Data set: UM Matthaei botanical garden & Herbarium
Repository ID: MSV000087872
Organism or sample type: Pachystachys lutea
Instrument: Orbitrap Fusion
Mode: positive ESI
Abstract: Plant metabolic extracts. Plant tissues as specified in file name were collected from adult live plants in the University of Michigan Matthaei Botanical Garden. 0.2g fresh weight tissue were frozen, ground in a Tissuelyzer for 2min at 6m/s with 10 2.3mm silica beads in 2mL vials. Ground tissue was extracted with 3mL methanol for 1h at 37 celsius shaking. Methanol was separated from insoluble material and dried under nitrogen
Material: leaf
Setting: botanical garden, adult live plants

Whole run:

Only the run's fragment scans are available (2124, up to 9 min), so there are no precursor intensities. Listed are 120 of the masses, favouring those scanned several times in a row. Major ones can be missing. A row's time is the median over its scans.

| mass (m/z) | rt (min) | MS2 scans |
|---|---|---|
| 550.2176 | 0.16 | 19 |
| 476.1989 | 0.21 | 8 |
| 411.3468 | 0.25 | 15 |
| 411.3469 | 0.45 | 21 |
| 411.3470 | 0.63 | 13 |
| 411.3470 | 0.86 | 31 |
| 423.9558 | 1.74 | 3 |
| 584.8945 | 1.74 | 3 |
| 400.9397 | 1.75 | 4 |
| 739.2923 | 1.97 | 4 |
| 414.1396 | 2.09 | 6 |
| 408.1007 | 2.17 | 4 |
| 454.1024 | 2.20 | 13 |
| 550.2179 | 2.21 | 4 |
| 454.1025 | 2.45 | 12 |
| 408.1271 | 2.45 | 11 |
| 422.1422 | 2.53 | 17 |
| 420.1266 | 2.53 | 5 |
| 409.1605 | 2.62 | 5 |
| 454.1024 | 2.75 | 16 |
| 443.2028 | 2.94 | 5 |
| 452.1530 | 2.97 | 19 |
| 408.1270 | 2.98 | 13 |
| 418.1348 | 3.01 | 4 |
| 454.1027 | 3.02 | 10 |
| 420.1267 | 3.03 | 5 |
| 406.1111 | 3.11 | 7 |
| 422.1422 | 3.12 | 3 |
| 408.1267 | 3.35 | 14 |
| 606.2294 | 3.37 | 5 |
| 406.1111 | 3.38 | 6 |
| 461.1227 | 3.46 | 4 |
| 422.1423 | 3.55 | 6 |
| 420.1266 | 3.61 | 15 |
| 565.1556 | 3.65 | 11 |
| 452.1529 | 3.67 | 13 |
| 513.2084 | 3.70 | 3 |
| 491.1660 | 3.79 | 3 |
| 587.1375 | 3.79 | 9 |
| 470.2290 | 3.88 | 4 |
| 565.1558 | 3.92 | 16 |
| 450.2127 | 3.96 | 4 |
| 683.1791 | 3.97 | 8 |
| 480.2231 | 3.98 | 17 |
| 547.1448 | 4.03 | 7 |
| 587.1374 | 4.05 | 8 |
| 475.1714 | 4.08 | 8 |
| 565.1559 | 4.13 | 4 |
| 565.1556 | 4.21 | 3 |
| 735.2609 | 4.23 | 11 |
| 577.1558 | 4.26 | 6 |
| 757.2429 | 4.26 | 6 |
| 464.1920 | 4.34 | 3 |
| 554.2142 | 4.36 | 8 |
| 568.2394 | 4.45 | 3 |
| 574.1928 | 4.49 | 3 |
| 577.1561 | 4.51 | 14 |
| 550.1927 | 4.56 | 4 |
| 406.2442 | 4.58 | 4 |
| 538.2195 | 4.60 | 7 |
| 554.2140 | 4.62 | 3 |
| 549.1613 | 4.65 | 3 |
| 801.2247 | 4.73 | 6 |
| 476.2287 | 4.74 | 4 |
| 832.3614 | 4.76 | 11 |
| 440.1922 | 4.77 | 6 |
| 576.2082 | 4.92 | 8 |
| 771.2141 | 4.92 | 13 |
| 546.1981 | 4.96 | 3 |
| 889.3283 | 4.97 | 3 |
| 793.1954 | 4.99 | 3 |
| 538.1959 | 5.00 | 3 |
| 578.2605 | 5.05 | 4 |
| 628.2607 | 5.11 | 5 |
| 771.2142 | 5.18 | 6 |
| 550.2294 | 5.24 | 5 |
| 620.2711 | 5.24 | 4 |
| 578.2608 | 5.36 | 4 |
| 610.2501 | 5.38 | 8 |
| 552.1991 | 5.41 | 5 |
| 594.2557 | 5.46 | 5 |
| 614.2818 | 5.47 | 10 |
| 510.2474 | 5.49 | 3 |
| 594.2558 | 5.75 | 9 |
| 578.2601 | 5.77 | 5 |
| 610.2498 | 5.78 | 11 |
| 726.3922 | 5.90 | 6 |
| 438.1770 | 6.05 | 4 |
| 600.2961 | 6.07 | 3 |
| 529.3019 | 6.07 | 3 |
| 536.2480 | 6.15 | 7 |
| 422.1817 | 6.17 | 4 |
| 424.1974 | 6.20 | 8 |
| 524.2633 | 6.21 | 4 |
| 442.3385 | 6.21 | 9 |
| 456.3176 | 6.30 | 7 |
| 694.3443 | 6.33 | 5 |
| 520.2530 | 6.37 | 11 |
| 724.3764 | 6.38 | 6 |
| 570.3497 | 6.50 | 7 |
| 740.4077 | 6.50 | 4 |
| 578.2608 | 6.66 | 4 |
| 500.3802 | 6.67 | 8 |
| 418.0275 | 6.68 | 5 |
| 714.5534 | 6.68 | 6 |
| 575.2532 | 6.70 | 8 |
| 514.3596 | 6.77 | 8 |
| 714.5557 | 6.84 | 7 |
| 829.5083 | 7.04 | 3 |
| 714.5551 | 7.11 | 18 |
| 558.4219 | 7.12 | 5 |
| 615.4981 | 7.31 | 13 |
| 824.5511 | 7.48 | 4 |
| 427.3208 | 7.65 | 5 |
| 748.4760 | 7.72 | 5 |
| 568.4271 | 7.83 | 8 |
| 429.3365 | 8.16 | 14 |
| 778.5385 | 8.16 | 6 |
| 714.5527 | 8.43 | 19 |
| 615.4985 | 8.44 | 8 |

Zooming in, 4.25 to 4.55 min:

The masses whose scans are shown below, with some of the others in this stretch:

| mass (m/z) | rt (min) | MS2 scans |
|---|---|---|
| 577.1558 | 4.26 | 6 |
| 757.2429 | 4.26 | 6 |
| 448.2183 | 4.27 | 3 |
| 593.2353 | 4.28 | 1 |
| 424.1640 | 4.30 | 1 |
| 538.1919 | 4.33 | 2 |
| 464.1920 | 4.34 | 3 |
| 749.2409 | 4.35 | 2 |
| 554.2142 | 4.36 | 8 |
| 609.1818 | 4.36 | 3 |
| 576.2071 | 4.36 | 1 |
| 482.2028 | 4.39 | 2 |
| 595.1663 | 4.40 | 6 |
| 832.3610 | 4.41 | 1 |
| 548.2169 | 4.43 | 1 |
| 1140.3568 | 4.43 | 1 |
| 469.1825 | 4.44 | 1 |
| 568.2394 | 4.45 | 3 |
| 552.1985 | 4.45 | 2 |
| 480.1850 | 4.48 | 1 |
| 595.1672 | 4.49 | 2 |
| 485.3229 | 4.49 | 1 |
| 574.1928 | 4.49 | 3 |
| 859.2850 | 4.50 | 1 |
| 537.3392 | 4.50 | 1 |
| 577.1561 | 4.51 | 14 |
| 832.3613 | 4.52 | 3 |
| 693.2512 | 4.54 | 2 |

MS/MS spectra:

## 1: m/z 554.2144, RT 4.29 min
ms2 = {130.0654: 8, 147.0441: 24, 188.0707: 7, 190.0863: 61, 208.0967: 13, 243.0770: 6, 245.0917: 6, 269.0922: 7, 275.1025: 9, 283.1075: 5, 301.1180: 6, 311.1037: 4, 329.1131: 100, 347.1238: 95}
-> Best ion formula, uncertain: C28H32N3O9+. (p = 0.63).
Peaks:
  347.1238 C17H19N2O6+
  329.1131 C17H17N2O5+
  301.1180 C16H17N2O4+
  283.1075 C16H15N2O3+
  275.1025 C14H15N2O4+
  269.0922 C15H13N2O3+
  245.0917 C13H13N2O3+
  243.0770 C13H11N2O3+
  208.0967 C11H14NO3+
  190.0863 C11H12NO2+
  188.0707 C11H10NO2+
  147.0441 C9H7O2+
  130.0654 C9H8N+

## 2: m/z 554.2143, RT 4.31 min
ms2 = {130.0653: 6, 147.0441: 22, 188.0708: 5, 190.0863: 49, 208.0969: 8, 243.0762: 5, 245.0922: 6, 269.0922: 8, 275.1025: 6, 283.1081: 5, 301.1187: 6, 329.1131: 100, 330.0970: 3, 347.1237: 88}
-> Best ion formula, uncertain: C28H32N3O9+. (p = 0.63).
Peaks:
  347.1237 C17H19N2O6+
  329.1131 C17H17N2O5+
  301.1187 C16H17N2O4+
  283.1081 C16H15N2O3+
  275.1025 C14H15N2O4+
  269.0922 C15H13N2O3+
  245.0922 C13H13N2O3+
  243.0762 C13H11N2O3+
  208.0969 C11H14NO3+
  190.0863 C11H12NO2+
  188.0708 C11H10NO2+
  147.0441 C9H7O2+
  130.0653 C9H8N+

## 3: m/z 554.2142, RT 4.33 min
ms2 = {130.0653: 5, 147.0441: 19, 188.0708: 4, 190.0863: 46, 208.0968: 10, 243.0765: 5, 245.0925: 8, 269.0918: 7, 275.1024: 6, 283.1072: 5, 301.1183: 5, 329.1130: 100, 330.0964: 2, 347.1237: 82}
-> Best ion formula, uncertain: C28H32N3O9+. (p = 0.63).
Peaks:
  347.1237 C17H19N2O6+
  329.1130 C17H17N2O5+
  301.1183 C16H17N2O4+
  283.1072 C16H15N2O3+
  275.1024 C14H15N2O4+
  269.0918 C15H13N2O3+
  245.0925 C13H13N2O3+
  243.0765 C13H11N2O3+
  208.0968 C11H14NO3+
  190.0863 C11H12NO2+
  147.0441 C9H7O2+
  130.0653 C9H8N+

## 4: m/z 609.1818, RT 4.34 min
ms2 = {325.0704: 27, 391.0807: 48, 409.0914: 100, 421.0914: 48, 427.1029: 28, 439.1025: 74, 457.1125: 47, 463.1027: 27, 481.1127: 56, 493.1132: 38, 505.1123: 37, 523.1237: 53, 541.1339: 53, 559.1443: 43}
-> Ion C28H33O15+, likely [M+H]+ of C28H32O15; structure open. (p = 0.99).
Peaks:
  559.1443 C27H27O13+
  541.1339 C27H25O12+
  523.1237 C27H23O11+
  505.1123 C27H21O10+
  493.1132 C26H21O10+
  481.1127 C25H21O10+
  463.1027 C25H19O9+
  457.1125 C23H21O10+
  427.1029 C22H19O9+
  325.0704 C18H13O6+

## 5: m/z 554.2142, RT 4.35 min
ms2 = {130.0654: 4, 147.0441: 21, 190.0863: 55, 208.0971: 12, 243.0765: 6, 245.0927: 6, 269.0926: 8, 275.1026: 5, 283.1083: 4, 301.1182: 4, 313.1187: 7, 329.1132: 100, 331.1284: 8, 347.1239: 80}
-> Best ion formula, uncertain: C28H32N3O9+. (p = 0.63).
Peaks:
  347.1239 C17H19N2O6+
  331.1284 C17H19N2O5+
  329.1132 C17H17N2O5+
  313.1187 C17H17N2O4+
  301.1182 C16H17N2O4+
  283.1083 C16H15N2O3+
  275.1026 C14H15N2O4+
  269.0926 C15H13N2O3+
  245.0927 C13H13N2O3+
  243.0765 C13H11N2O3+
  208.0971 C11H14NO3+
  190.0863 C11H12NO2+
  147.0441 C9H7O2+
  130.0654 C9H8N+

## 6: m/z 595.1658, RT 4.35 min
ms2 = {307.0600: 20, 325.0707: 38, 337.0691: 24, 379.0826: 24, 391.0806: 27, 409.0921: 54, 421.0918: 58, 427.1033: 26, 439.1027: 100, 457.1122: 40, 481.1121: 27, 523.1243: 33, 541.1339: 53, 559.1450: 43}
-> Composition C27H31O15+; not identified further.

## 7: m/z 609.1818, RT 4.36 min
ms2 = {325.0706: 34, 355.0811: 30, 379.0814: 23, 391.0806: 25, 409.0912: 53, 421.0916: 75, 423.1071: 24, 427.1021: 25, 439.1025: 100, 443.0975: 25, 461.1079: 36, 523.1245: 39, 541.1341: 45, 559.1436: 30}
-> Ion C28H33O15+, likely [M+H]+ of C28H32O15; structure open. (p = 0.96).
Peaks:
  559.1436 C27H27O13+
  541.1341 C27H25O12+
  523.1245 C27H23O11+
  461.1079 C22H21O11+
  443.0975 C22H19O10+
  427.1021 C22H19O9+
  355.0811 C19H15O7+
  325.0706 C18H13O6+

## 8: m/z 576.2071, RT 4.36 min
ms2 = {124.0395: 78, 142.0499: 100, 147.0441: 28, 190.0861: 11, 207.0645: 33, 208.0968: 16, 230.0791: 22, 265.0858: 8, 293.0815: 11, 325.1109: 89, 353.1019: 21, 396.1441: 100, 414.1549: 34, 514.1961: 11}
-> Best ion formula, uncertain: C28H34NO12+. This scan alone may not settle the call. (p = 0.82).
Peaks:
  414.1549 C22H24NO7+
  396.1441 C22H22NO6+
  353.1019 C20H17O6+
  293.0815 C18H13O4+
  265.0858 C17H13O3+
  230.0791 C10H14O6+•
  208.0968 C11H14NO3+
  207.0645 C11H11O4+
  190.0861 C11H12NO2+
  147.0441 C9H7O2+
  142.0499 C6H8NO3+
  124.0395 C6H6NO2+

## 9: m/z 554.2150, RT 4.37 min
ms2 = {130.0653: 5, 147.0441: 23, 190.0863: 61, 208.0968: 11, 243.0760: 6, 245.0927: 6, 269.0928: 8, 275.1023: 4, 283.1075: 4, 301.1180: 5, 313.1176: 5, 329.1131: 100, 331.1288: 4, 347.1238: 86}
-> Best ion formula, uncertain: C28H32N3O9+. (p = 0.63).
Peaks:
  347.1238 C17H19N2O6+
  331.1288 C17H19N2O5+
  329.1131 C17H17N2O5+
  313.1176 C17H17N2O4+
  301.1180 C16H17N2O4+
  283.1075 C16H15N2O3+
  275.1023 C14H15N2O4+
  269.0928 C15H13N2O3+
  245.0927 C13H13N2O3+
  243.0760 C13H11N2O3+
  208.0968 C11H14NO3+
  190.0863 C11H12NO2+
  147.0441 C9H7O2+
  130.0653 C9H8N+

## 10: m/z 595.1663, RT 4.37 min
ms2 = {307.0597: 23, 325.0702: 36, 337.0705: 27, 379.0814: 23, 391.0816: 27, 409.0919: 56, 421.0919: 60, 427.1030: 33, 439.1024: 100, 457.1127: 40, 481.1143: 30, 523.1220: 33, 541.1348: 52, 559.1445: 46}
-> Composition C27H31O15+; not identified further. (p = 1.00).
Peaks:
  559.1445 C27H27O13+ loss of 2 H2O
  541.1348 C27H25O12+ loss of 3 H2O
  523.1220 C27H23O11+
  481.1143 C25H21O10+
  457.1127 C23H21O10+
  427.1030 C22H19O9+
  337.0705 C19H13O6+
  325.0702 C18H13O6+
  307.0597 C18H11O5+

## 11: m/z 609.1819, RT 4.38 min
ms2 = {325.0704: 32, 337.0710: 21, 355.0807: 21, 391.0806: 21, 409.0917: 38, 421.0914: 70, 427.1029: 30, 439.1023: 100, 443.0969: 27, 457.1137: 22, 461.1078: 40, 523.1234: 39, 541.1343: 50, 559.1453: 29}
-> Ion C28H33O15+, likely [M+H]+ of C28H32O15; structure open.

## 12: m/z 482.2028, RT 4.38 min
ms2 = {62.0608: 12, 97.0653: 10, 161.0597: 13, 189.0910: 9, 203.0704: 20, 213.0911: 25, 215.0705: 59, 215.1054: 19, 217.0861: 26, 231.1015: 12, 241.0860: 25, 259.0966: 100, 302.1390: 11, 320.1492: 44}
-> Composition C23H32NO10+; not identified further. (p = 0.91).
Peaks:
  320.1492 C17H22NO5+
  302.1390 C17H20NO4+
  259.0966 C15H15O4+
  241.0860 C15H13O3+
  231.1015 C14H15O3+
  217.0861 C13H13O3+
  215.0705 C13H11O3+
  213.0911 C14H13O2+
  203.0704 C12H11O3+
  189.0910 C12H13O2+
  161.0597 C10H9O2+
  97.0653 C6H9O+
  62.0608 C2H8NO+

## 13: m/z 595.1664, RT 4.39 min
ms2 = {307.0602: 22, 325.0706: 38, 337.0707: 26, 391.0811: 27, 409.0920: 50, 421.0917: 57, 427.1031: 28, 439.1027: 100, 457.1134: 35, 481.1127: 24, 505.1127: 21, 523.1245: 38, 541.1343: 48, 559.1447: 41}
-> Composition C27H31O15+; not identified further. (p = 1.00).
Peaks:
  559.1447 C27H27O13+ loss of 2 H2O
  541.1343 C27H25O12+ loss of 3 H2O
  523.1245 C27H23O11+
  505.1127 C27H21O10+
  481.1127 C25H21O10+
  457.1134 C23H21O10+
  427.1031 C22H19O9+
  337.0707 C19H13O6+
  325.0706 C18H13O6+
  307.0602 C18H11O5+

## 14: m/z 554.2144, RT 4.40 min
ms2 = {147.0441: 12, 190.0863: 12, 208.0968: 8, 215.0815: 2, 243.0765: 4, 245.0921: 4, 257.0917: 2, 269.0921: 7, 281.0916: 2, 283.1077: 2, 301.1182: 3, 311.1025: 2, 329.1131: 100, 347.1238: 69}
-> Best ion formula, uncertain: C28H32N3O9+. (p = 0.63).
Peaks:
  347.1238 C17H19N2O6+
  329.1131 C17H17N2O5+
  269.0921 C15H13N2O3+
  245.0921 C13H13N2O3+
  208.0968 C11H14NO3+
  190.0863 C11H12NO2+
  147.0441 C9H7O2+

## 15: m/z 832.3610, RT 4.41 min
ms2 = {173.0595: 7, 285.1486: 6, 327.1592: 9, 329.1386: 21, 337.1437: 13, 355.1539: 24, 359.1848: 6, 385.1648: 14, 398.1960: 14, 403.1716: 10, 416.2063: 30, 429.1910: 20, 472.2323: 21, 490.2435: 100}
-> Best ion formula, uncertain: C38H58NO19+. (p = 0.58).
Peaks:
  490.2435 C26H36NO8+
  472.2323 C26H34NO7+
  429.1910 C24H29O7+
  416.2063 C23H30NO6+
  398.1960 C23H28NO5+
  385.1648 C22H25O6+
  359.1848 C21H27O5+
  355.1539 C21H23O5+
  337.1437 C21H21O4+
  329.1386 C19H21O5+
  327.1592 C20H23O4+
  285.1486 C18H21O3+
  173.0595 C11H9O2+

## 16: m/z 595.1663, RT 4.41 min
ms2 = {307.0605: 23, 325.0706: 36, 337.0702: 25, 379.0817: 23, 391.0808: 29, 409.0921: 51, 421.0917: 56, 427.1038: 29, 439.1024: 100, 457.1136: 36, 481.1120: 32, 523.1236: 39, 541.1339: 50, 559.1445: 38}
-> Composition C27H31O15+; not identified further. (p = 1.00).
Peaks:
  559.1445 C27H27O13+ loss of 2 H2O
  541.1339 C27H25O12+ loss of 3 H2O
  523.1236 C27H23O11+
  481.1120 C25H21O10+
  457.1136 C23H21O10+
  427.1038 C22H19O9+
  337.0702 C19H13O6+
  325.0706 C18H13O6+
  307.0605 C18H11O5+

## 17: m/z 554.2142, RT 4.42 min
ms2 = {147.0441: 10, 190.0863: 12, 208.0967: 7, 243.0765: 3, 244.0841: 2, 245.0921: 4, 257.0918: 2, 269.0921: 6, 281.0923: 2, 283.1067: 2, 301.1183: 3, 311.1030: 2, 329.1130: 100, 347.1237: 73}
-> Best ion formula, uncertain: C28H32N3O9+. (p = 0.63).
Peaks:
  347.1237 C17H19N2O6+
  329.1130 C17H17N2O5+
  269.0921 C15H13N2O3+
  245.0921 C13H13N2O3+
  208.0967 C11H14NO3+
  190.0863 C11H12NO2+
  147.0441 C9H7O2+

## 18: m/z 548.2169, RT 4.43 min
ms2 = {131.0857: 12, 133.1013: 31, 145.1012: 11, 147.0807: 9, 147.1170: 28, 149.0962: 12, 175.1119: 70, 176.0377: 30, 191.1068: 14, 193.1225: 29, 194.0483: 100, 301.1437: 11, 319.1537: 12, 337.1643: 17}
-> Candidate ion formulas, none certain: C24H38NO11S+ 0.28. By mass alone: 149.0962 C10H13O+, 147.1170 C11H15+, 145.1012 C11H13+, 133.1013 C10H13+, 131.0857 C10H11+.

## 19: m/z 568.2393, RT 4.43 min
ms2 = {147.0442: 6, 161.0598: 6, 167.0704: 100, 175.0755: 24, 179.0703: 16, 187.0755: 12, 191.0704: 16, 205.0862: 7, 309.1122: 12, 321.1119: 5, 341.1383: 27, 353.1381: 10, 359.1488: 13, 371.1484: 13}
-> [M+NH4]+ of C27H34O12; a weak lead is Scorzonoside, COc1cc(C2Oc3c(OC)cc(C=CCO)cc3C2CO)cc(OC)c1OC1OC(CO)C(O)C(O)C1O or something close to it. (p = 0.52). Likely class: 2-arylbenzofuran flavonoids.
Candidates for C27H34O12 [M+NH4]+, with the chance of each:
  Scorzonoside, COc1cc(C2Oc3c(OC)cc(C=CCO)cc3C2CO)cc(OC)c1OC1OC(CO)C(O)C(O)C1O, p=13%
  COc1cc(C2Oc3c(OC)cc(C=CCO)cc3C2COC2OC(CO)C(O)C(O)C2O)cc(OC)c1O, p=4%
  not listed, p=83%
Peaks:
  371.1484 C21H23O6+
  359.1488 C20H23O6+
  341.1383 C20H21O5+
  309.1122 C19H17O4+
  205.0862 C12H13O3+
  191.0704 C11H11O3+
  187.0755 C12H11O2+
  179.0703 C10H11O3+
  175.0755 C11H11O2+
  167.0704 C9H11O3+
  161.0598 C10H9O2+
  147.0442 C9H7O2+

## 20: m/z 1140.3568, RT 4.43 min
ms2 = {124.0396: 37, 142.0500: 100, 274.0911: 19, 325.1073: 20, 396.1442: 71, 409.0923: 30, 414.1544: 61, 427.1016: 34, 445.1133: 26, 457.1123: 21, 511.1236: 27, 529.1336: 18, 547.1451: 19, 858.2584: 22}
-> By mass alone: 142.0500 C6H8NO3+, 124.0396 C6H6NO2+.

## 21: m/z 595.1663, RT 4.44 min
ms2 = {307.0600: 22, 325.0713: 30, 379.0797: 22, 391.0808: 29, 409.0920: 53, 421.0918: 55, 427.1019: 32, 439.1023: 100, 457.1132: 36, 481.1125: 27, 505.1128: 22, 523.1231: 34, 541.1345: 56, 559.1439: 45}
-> Composition C27H31O15+; not identified further.

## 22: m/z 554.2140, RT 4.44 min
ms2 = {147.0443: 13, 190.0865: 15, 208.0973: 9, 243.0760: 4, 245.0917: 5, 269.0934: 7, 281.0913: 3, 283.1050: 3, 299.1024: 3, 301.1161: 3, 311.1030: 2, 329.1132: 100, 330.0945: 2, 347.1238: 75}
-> Best ion formula, uncertain: C28H32N3O9+. (p = 0.63).
Peaks:
  347.1238 C17H19N2O6+
  329.1132 C17H17N2O5+
  269.0934 C15H13N2O3+
  245.0917 C13H13N2O3+
  243.0760 C13H11N2O3+
  208.0973 C11H14NO3+
  190.0865 C11H12NO2+
  147.0443 C9H7O2+

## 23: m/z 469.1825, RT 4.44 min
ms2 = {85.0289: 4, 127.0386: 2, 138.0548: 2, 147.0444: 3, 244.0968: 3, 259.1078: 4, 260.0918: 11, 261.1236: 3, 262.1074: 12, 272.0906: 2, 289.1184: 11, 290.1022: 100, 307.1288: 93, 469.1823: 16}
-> Best ion formula, uncertain: C21H29N2O10+. This scan alone may not settle the call. (p = 0.83).
Peaks:
  469.1823 C21H29N2O10+ precursor
  307.1288 C15H19N2O5+
  290.1022 C15H16NO5+
  289.1184 C15H17N2O4+
  262.1074 C14H16NO4+
  260.0918 C14H14NO4+

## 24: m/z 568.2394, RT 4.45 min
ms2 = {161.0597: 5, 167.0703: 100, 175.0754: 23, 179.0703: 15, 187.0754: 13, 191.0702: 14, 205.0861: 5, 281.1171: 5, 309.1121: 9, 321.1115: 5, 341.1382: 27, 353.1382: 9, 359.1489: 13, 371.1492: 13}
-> [M+NH4]+ of C27H34O12; a weak lead is Scorzonoside, COc1cc(C2Oc3c(OC)cc(C=CCO)cc3C2CO)cc(OC)c1OC1OC(CO)C(O)C(O)C1O or something close to it. (p = 0.52). Likely class: 2-arylbenzofuran flavonoids.
Candidates for C27H34O12 [M+NH4]+, with the chance of each:
  Scorzonoside, COc1cc(C2Oc3c(OC)cc(C=CCO)cc3C2CO)cc(OC)c1OC1OC(CO)C(O)C(O)C1O, p=13%
  COc1cc(C2Oc3c(OC)cc(C=CCO)cc3C2COC2OC(CO)C(O)C(O)C2O)cc(OC)c1O, p=4%
  not listed, p=83%
Peaks:
  371.1492 C21H23O6+
  359.1489 C20H23O6+
  341.1382 C20H21O5+
  309.1121 C19H17O4+
  281.1171 C18H17O3+
  205.0861 C12H13O3+
  191.0702 C11H11O3+
  187.0754 C12H11O2+
  179.0703 C10H11O3+
  175.0754 C11H11O2+
  167.0703 C9H11O3+
  161.0597 C10H9O2+

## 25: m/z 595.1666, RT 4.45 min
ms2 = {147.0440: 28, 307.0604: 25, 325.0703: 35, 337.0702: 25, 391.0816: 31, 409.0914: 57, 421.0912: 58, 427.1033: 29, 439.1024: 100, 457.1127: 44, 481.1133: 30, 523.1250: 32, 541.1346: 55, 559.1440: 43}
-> Composition C27H31O15+; not identified further. (p = 1.00).
Peaks:
  559.1440 C27H27O13+ loss of 2 H2O
  541.1346 C27H25O12+ loss of 3 H2O
  523.1250 C27H23O11+
  481.1133 C25H21O10+
  457.1127 C23H21O10+
  427.1033 C22H19O9+
  337.0702 C19H13O6+
  325.0703 C18H13O6+
  307.0604 C18H11O5+
  147.0440 C9H7O2+

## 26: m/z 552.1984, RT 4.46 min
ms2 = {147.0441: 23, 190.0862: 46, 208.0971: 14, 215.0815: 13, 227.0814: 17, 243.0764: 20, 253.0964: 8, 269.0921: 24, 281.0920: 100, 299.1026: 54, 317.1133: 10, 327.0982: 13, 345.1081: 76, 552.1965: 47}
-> Best ion formula, uncertain: C26H32NO12+. The selected precursor is its M+2 isotope peak.

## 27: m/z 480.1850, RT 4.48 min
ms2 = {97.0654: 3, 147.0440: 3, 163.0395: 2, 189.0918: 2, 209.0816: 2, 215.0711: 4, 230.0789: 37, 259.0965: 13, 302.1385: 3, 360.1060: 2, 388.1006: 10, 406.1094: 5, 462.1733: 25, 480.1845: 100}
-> By mass alone: 97.0654 C6H9O+.

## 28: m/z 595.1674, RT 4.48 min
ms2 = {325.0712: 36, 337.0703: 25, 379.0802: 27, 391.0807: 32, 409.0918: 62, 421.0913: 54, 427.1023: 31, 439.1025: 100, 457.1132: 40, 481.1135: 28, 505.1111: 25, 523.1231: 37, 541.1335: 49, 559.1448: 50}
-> Composition C27H31O15+; not identified further.

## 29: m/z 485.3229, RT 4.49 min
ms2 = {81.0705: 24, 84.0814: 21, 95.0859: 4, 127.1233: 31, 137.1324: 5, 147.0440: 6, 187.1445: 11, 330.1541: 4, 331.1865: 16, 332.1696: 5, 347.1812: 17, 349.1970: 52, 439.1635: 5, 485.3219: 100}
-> Best ion formula, uncertain: C25H45N2O7+. (p = 0.65).
Peaks:
  485.3219 C25H45N2O7+ precursor
  349.1970 C15H29N2O7+
  347.1812 C15H27N2O7+
  332.1696 C15H26NO7+
  331.1865 C15H27N2O6+
  330.1541 C15H24NO7+
  187.1445 C9H19N2O2+
  147.0440 C9H7O2+
  137.1324 C10H17+
  127.1233 C7H15N2+
  95.0859 C7H11+
  84.0814 C5H10N+
  81.0705 C6H9+

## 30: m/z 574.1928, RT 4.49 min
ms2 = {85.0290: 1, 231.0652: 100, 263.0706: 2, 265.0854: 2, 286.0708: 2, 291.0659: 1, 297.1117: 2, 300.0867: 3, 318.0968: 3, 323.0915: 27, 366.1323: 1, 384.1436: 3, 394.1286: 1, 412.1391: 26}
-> Best ion formula, uncertain: C28H32NO12+. (p = 0.85).
Peaks:
  412.1391 C22H22NO7+
  323.0915 C19H15O5+
  231.0652 C13H11O4+

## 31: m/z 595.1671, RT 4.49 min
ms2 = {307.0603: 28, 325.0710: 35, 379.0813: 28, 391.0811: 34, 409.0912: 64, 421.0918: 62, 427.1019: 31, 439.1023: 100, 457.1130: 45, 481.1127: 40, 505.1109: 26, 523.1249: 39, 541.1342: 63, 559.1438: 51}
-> Composition C27H31O15+; not identified further.

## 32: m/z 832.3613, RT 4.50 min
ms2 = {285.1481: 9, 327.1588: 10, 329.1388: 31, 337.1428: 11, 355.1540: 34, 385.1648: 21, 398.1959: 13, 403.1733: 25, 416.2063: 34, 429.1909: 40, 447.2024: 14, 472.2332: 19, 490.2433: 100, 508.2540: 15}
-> Best ion formula, uncertain: C38H58NO19+. (p = 0.58).
Peaks:
  508.2540 C26H38NO9+
  490.2433 C26H36NO8+
  472.2332 C26H34NO7+
  447.2024 C24H31O8+
  429.1909 C24H29O7+
  416.2063 C23H30NO6+
  398.1959 C23H28NO5+
  385.1648 C22H25O6+
  355.1540 C21H23O5+
  337.1428 C21H21O4+
  329.1388 C19H21O5+
  327.1588 C20H23O4+
  285.1481 C18H21O3+

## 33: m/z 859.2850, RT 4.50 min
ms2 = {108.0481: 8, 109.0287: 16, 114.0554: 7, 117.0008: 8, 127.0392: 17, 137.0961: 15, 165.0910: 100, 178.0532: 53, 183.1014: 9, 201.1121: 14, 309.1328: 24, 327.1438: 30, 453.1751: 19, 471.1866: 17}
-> By mass alone: 137.0961 C9H13O+, 127.0392 C6H7O3+, 114.0554 C5H8NO2+, 109.0287 C6H5O2+.

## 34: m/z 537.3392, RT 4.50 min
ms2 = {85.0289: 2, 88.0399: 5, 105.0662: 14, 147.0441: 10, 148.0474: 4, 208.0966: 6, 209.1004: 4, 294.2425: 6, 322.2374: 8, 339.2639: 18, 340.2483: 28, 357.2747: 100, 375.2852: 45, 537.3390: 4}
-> Candidate ion formulas, none certain: C26H45N6O6+ 0.15. Mass differences fit C6H10O5 to 375.2852, C6H12O6 to 357.2747. By mass alone: 105.0662 C3H9N2O2+, 88.0399 C3H6NO2+.

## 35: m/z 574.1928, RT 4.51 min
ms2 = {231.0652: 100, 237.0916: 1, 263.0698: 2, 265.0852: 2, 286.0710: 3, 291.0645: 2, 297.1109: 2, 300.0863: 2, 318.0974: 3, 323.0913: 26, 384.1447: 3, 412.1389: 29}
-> Best ion formula, uncertain: C28H32NO12+. (p = 0.85).
Peaks:
  412.1389 C22H22NO7+
  323.0913 C19H15O5+
  231.0652 C13H11O4+

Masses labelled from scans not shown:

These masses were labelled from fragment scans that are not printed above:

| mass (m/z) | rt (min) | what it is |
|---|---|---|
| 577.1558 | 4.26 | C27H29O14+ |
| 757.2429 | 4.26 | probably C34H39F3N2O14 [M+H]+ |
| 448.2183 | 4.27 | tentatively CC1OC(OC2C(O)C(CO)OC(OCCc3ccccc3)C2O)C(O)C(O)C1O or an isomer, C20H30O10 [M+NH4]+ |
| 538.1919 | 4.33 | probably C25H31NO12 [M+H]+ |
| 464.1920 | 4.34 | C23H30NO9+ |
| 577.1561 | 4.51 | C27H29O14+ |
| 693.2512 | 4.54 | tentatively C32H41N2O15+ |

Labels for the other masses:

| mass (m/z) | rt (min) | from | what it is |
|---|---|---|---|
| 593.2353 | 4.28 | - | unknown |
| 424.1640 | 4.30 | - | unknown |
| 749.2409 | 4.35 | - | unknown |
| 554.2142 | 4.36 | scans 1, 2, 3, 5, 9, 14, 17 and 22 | tentatively C28H32N3O9+ |
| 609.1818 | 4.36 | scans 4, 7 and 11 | probably C28H32O15 [M+H]+ |
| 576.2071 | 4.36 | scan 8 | tentatively C28H34NO12+ |
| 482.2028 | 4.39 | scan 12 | C23H32NO10+ |
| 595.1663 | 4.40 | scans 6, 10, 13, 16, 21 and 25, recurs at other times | probably C27H31O15+ (perhaps background, or a peak's tail) |
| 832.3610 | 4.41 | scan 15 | tentatively C38H58NO19+ |
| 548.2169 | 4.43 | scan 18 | unknown |
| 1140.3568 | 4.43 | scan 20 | unknown |
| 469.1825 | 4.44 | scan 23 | tentatively C21H29N2O10+ |
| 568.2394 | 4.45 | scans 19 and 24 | tentatively Scorzonoside or an isomer, C27H34O12 [M+NH4]+ |
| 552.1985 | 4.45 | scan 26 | perhaps an isotope peak of C26H32NO12+ |
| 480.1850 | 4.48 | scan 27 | unknown |
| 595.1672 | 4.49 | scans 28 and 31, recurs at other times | probably C27H31O15+ (perhaps background, or a peak's tail) |
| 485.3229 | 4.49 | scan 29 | tentatively C25H45N2O7+ |
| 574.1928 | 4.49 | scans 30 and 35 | tentatively C28H32NO12+ |
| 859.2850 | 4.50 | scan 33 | unknown |
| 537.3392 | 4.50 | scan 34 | unknown |
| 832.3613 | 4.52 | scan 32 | tentatively C38H58NO19+ |